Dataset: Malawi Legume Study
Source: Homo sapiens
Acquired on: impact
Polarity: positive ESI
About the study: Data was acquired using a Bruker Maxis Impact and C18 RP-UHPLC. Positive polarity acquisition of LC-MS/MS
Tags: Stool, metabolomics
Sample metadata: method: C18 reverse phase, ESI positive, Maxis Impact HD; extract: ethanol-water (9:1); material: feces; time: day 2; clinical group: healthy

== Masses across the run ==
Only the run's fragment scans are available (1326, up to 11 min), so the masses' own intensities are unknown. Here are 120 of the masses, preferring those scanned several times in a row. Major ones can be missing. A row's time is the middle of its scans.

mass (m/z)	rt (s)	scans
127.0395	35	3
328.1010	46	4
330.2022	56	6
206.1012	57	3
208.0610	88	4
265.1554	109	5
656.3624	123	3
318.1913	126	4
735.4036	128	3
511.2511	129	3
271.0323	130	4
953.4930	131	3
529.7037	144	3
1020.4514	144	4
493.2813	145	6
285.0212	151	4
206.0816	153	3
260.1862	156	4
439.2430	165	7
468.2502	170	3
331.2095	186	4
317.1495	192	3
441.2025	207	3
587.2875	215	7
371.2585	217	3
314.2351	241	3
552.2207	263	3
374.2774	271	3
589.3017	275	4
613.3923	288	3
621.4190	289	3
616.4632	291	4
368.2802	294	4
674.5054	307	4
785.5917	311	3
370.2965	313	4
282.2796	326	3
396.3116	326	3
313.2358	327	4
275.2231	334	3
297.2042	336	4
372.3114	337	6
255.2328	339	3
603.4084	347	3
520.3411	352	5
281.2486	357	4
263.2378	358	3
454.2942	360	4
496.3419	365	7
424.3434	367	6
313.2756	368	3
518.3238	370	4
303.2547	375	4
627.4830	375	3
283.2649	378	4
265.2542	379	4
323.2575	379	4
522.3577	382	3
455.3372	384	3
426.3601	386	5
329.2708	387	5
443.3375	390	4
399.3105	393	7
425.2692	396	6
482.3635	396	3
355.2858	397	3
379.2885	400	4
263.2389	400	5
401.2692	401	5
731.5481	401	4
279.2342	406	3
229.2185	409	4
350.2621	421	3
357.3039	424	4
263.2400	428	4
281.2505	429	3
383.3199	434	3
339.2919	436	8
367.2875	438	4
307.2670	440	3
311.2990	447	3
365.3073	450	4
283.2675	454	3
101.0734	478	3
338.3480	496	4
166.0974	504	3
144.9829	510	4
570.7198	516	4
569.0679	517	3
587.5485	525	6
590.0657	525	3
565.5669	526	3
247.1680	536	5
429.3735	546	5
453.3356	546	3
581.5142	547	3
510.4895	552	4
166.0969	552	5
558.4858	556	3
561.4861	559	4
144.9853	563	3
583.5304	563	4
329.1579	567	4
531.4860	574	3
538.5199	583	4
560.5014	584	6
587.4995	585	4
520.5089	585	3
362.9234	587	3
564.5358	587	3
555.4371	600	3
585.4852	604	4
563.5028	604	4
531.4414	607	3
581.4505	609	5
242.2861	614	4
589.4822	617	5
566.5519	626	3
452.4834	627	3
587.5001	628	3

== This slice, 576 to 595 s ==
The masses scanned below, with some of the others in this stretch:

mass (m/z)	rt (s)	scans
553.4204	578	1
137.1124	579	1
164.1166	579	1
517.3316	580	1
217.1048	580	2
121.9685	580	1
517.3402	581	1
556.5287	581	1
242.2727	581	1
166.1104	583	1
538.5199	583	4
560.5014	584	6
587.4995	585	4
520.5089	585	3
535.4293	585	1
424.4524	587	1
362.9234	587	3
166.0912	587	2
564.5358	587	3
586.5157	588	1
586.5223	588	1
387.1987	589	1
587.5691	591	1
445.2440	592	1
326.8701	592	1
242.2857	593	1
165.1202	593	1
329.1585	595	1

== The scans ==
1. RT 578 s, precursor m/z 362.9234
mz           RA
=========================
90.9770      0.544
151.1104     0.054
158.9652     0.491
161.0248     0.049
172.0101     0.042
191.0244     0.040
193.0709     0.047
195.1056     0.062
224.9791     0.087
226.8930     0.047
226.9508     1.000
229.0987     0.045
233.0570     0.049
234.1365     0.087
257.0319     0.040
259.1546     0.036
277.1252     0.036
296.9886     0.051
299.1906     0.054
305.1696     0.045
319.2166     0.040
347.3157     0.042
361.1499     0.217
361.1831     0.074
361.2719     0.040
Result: Likely salt cluster ion.

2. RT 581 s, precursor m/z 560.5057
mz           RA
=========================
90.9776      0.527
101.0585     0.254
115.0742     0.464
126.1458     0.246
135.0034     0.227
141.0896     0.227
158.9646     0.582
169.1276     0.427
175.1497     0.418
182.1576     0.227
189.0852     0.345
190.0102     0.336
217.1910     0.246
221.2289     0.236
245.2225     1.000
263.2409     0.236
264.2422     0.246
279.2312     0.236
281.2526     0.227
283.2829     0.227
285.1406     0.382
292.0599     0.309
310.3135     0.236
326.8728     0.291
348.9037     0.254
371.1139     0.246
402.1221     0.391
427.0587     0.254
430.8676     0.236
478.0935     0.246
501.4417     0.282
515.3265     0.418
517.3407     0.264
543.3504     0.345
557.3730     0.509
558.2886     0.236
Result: Tentative composition C36H66NO3+. A better scan would help confirm this.

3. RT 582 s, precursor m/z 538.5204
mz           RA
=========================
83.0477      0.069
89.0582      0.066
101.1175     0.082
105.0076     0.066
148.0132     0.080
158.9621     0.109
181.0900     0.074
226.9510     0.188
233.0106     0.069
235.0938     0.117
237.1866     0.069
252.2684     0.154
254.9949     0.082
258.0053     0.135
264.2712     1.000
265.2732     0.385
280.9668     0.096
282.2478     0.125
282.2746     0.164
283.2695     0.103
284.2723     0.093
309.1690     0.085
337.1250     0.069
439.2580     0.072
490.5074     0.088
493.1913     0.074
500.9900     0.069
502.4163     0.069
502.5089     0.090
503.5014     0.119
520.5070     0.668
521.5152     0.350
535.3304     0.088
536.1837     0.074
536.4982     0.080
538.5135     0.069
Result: Assigned product ions: 520.5070 C34H66NO2+, 264.2712 C18H34N+, 252.2684 C17H34N+, 237.1866 C15H25O2+, 83.0477 C5H7O+. Likely the lipid Cer 34:1;O2 (C34H67NO3, [M+H]+).

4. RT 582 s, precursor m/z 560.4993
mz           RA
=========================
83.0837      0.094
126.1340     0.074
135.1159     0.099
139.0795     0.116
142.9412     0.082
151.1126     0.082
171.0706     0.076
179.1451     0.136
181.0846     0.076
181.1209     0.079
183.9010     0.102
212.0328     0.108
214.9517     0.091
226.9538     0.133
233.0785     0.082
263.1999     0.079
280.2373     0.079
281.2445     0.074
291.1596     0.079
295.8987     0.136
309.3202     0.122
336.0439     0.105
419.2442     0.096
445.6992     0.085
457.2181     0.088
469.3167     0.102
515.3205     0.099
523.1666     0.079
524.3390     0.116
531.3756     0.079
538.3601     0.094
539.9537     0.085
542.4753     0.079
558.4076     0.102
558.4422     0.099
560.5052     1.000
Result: Comes out with scan 3, and together they fit one molecule, C34H67NO3, as [M+H]+ there and [M+Na]+ here. From this scan alone: Tentative composition C36H66NO3+. A better scan would help confirm this.

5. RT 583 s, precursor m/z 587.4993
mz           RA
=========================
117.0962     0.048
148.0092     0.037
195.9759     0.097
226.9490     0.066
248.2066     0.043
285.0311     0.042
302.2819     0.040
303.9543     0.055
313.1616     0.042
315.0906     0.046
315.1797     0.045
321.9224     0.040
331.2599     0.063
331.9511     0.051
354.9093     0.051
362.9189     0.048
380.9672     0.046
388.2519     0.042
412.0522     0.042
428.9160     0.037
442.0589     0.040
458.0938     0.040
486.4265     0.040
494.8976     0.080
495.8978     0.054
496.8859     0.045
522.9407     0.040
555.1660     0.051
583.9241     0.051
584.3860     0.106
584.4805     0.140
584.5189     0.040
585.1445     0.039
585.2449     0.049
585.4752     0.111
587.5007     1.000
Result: Tentative composition C38H67O4+. A better scan would help confirm this.

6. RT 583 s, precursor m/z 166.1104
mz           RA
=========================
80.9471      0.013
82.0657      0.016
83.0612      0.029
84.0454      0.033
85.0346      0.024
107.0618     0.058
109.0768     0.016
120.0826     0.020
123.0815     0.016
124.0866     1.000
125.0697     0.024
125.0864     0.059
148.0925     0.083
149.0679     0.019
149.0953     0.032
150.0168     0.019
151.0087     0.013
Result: Tentative composition C7H12N5+. A better scan would help confirm this.
Structure candidates for C7H11N5 [M+H]+, most likely first:
- 2-(4,6-dimethylpyrimidin-2-yl)guanidine, Cc1cc(C)nc(N=C(N)N)n1 (13%)
- 2-(2,6-dimethylpyrimidin-4-yl)guanidine, Cc1cc(N=C(N)N)nc(C)n1 (5%)
- none of these (82%)

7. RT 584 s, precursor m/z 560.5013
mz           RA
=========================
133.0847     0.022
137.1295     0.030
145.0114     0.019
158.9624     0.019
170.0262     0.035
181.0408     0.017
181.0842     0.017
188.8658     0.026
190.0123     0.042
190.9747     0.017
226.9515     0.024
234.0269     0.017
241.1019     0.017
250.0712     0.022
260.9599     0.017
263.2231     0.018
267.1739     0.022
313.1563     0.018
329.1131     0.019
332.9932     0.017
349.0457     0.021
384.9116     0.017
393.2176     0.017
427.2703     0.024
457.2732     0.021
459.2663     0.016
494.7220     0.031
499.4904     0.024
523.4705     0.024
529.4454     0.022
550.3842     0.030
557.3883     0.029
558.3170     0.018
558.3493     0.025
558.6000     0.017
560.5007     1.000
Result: Appears at about the same time as scan 3, and the two masses fit one molecule, C34H67NO3, as [M+H]+ there and [M+Na]+ here. Going by this scan only: Tentative composition C36H66NO3+. A better scan would help confirm this.

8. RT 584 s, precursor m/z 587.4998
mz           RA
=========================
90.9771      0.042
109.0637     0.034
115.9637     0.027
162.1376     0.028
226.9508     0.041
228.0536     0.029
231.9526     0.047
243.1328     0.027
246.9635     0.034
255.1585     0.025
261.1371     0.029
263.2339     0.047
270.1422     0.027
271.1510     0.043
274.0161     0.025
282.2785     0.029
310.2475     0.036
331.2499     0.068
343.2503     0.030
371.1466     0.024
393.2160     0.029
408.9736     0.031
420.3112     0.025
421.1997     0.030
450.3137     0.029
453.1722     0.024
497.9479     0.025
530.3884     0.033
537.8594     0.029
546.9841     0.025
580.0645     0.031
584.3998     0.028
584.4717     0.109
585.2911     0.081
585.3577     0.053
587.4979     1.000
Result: Tentative composition C38H67O4+. A better scan would help confirm this.

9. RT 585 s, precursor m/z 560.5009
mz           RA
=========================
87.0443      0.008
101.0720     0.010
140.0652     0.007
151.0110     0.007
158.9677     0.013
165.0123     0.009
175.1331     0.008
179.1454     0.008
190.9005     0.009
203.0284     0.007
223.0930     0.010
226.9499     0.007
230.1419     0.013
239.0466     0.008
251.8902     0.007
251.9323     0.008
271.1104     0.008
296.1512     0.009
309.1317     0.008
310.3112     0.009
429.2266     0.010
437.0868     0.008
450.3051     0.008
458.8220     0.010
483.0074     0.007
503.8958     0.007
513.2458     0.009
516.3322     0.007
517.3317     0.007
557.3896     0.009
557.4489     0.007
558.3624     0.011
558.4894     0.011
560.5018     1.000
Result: Appears at about the same time as scan 3, and the two masses fit one molecule, C34H67NO3, as [M+H]+ there and [M+Na]+ here. Without that clue: Tentative composition C36H66NO3+. A better scan would help confirm this.

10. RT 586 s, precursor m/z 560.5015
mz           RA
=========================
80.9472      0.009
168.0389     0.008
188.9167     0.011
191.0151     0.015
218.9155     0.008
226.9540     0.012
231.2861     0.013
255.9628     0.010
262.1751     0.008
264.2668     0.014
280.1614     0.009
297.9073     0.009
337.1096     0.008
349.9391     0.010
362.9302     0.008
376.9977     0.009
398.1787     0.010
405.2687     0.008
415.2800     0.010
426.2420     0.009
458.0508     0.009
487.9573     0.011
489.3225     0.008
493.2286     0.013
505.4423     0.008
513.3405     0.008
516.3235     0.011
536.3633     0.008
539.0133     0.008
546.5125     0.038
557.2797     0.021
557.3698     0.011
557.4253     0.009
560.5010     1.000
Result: Appears at about the same time as scan 3, and together they fit one molecule, C34H67NO3, as [M+H]+ there and [M+Na]+ here. From this scan alone: Tentative composition C36H66NO3+. A better scan would help confirm this.

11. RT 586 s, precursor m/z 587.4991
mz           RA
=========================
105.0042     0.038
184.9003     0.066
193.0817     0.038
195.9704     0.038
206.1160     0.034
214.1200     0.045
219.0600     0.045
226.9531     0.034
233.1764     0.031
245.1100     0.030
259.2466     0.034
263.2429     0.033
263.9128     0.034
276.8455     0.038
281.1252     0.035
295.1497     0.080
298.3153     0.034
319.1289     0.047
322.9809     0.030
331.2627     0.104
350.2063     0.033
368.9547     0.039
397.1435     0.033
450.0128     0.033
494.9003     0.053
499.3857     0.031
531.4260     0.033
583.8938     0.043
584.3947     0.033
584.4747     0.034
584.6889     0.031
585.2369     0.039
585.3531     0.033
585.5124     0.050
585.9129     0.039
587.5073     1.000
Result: Tentative composition C38H67O4+. A better scan would help confirm this.

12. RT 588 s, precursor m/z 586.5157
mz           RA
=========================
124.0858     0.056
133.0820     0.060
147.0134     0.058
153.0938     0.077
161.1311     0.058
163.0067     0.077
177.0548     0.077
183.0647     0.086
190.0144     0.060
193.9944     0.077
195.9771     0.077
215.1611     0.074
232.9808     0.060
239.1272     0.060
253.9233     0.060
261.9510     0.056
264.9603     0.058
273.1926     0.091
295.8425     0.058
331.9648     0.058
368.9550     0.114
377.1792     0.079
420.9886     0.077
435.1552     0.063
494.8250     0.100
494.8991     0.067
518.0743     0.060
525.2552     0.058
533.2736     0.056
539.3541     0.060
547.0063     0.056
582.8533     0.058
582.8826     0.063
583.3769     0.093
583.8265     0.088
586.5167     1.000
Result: The ion is C36H69NNaO3+. This ion alone may not settle the call.

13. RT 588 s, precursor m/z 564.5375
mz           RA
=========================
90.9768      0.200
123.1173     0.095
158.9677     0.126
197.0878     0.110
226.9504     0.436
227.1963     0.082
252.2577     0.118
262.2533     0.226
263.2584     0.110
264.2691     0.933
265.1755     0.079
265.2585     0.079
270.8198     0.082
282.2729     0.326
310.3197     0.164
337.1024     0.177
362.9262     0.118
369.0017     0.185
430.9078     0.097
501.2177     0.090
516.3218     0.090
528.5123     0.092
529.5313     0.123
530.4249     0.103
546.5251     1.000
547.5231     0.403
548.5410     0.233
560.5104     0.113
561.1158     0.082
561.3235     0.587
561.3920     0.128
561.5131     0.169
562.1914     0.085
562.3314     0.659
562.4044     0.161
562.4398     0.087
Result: Assigned product ions: 546.5251 C36H68NO2+, 264.2691 C18H34N+, 262.2533 C18H32N+. Likely formula C36H69NO3 ([M+H]+, ion C36H70NO3+). Much of the strong signal is not assigned to this ion.

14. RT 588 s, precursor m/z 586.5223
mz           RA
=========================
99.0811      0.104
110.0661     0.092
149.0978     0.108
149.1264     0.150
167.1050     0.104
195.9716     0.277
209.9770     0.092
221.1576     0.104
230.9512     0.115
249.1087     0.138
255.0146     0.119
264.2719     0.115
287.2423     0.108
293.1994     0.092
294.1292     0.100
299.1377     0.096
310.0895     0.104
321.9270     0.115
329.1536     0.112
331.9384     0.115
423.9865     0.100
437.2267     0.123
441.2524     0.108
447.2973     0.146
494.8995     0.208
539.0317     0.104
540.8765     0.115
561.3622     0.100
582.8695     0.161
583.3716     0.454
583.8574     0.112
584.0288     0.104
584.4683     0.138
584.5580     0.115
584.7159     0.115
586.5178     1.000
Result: Appears at about the same time as scan 13, and the two masses fit one molecule, C36H69NO3, as [M+H]+ there and [M+Na]+ here. That would make the ion C36H69NNaO3+.

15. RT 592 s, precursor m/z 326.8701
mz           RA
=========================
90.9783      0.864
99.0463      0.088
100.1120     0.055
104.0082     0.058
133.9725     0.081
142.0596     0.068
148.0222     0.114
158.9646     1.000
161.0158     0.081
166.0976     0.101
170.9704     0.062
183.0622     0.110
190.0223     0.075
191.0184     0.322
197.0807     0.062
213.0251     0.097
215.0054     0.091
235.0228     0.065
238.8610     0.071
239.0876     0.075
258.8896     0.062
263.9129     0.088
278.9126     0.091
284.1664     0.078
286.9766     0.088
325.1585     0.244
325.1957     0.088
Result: Likely inorganic or metal-containing ion. A better scan would help confirm this.

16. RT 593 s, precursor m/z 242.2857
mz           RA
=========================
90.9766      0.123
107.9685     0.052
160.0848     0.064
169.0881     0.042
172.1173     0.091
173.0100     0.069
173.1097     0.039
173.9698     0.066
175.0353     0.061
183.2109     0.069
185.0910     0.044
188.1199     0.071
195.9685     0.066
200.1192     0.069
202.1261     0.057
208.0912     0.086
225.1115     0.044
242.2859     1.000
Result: Tentative composition C16H36N+. A better scan would help confirm this.

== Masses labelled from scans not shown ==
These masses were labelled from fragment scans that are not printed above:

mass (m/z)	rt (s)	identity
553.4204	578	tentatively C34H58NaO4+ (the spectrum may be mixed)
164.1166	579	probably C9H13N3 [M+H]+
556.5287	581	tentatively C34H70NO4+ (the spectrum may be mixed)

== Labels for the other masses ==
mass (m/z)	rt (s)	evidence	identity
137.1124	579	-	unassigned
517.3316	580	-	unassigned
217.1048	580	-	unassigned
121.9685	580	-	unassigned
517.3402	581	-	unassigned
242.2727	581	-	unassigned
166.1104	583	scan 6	tentatively C7H12N5+
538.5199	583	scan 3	likely Cer 34:1;O2, C34H67NO3 [M+H]+
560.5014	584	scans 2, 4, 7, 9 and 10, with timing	tentatively C36H66NO3+, though it may just be [M+Na]+ of the molecule that gives 538.5199 (likely Cer 34:1;O2)
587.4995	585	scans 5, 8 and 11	tentatively C38H67O4+
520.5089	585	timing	probably [M+H-H2O]+ of the molecule that gives 538.5199 (likely Cer 34:1;O2)
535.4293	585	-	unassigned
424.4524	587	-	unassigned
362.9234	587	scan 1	probably a salt cluster ion
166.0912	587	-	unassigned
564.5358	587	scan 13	probably C36H69NO3 [M+H]+ (the spectrum may be mixed)
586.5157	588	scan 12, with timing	probably [M+Na]+ of the molecule that gives 564.5358 (C36H69NO3)
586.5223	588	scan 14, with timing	probably [M+Na]+ of the molecule that gives 564.5358 (C36H69NO3)
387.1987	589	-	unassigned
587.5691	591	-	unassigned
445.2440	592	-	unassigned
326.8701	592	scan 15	probably an inorganic or metal-containing ion
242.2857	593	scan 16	tentatively C16H36N+
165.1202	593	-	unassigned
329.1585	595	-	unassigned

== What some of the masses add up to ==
- At 583 s, 2 masses probably come from one molecule, likely Cer 34:1;O2 (C34H67NO3): 538.5199 [M+H]+ and 520.5089 [M+H-H2O]+.
- At 587 s, 3 masses probably come from one molecule, C36H69NO3: 564.5358 [M+H]+, 586.5157 [M+Na]+ and 586.5223 [M+Na]+.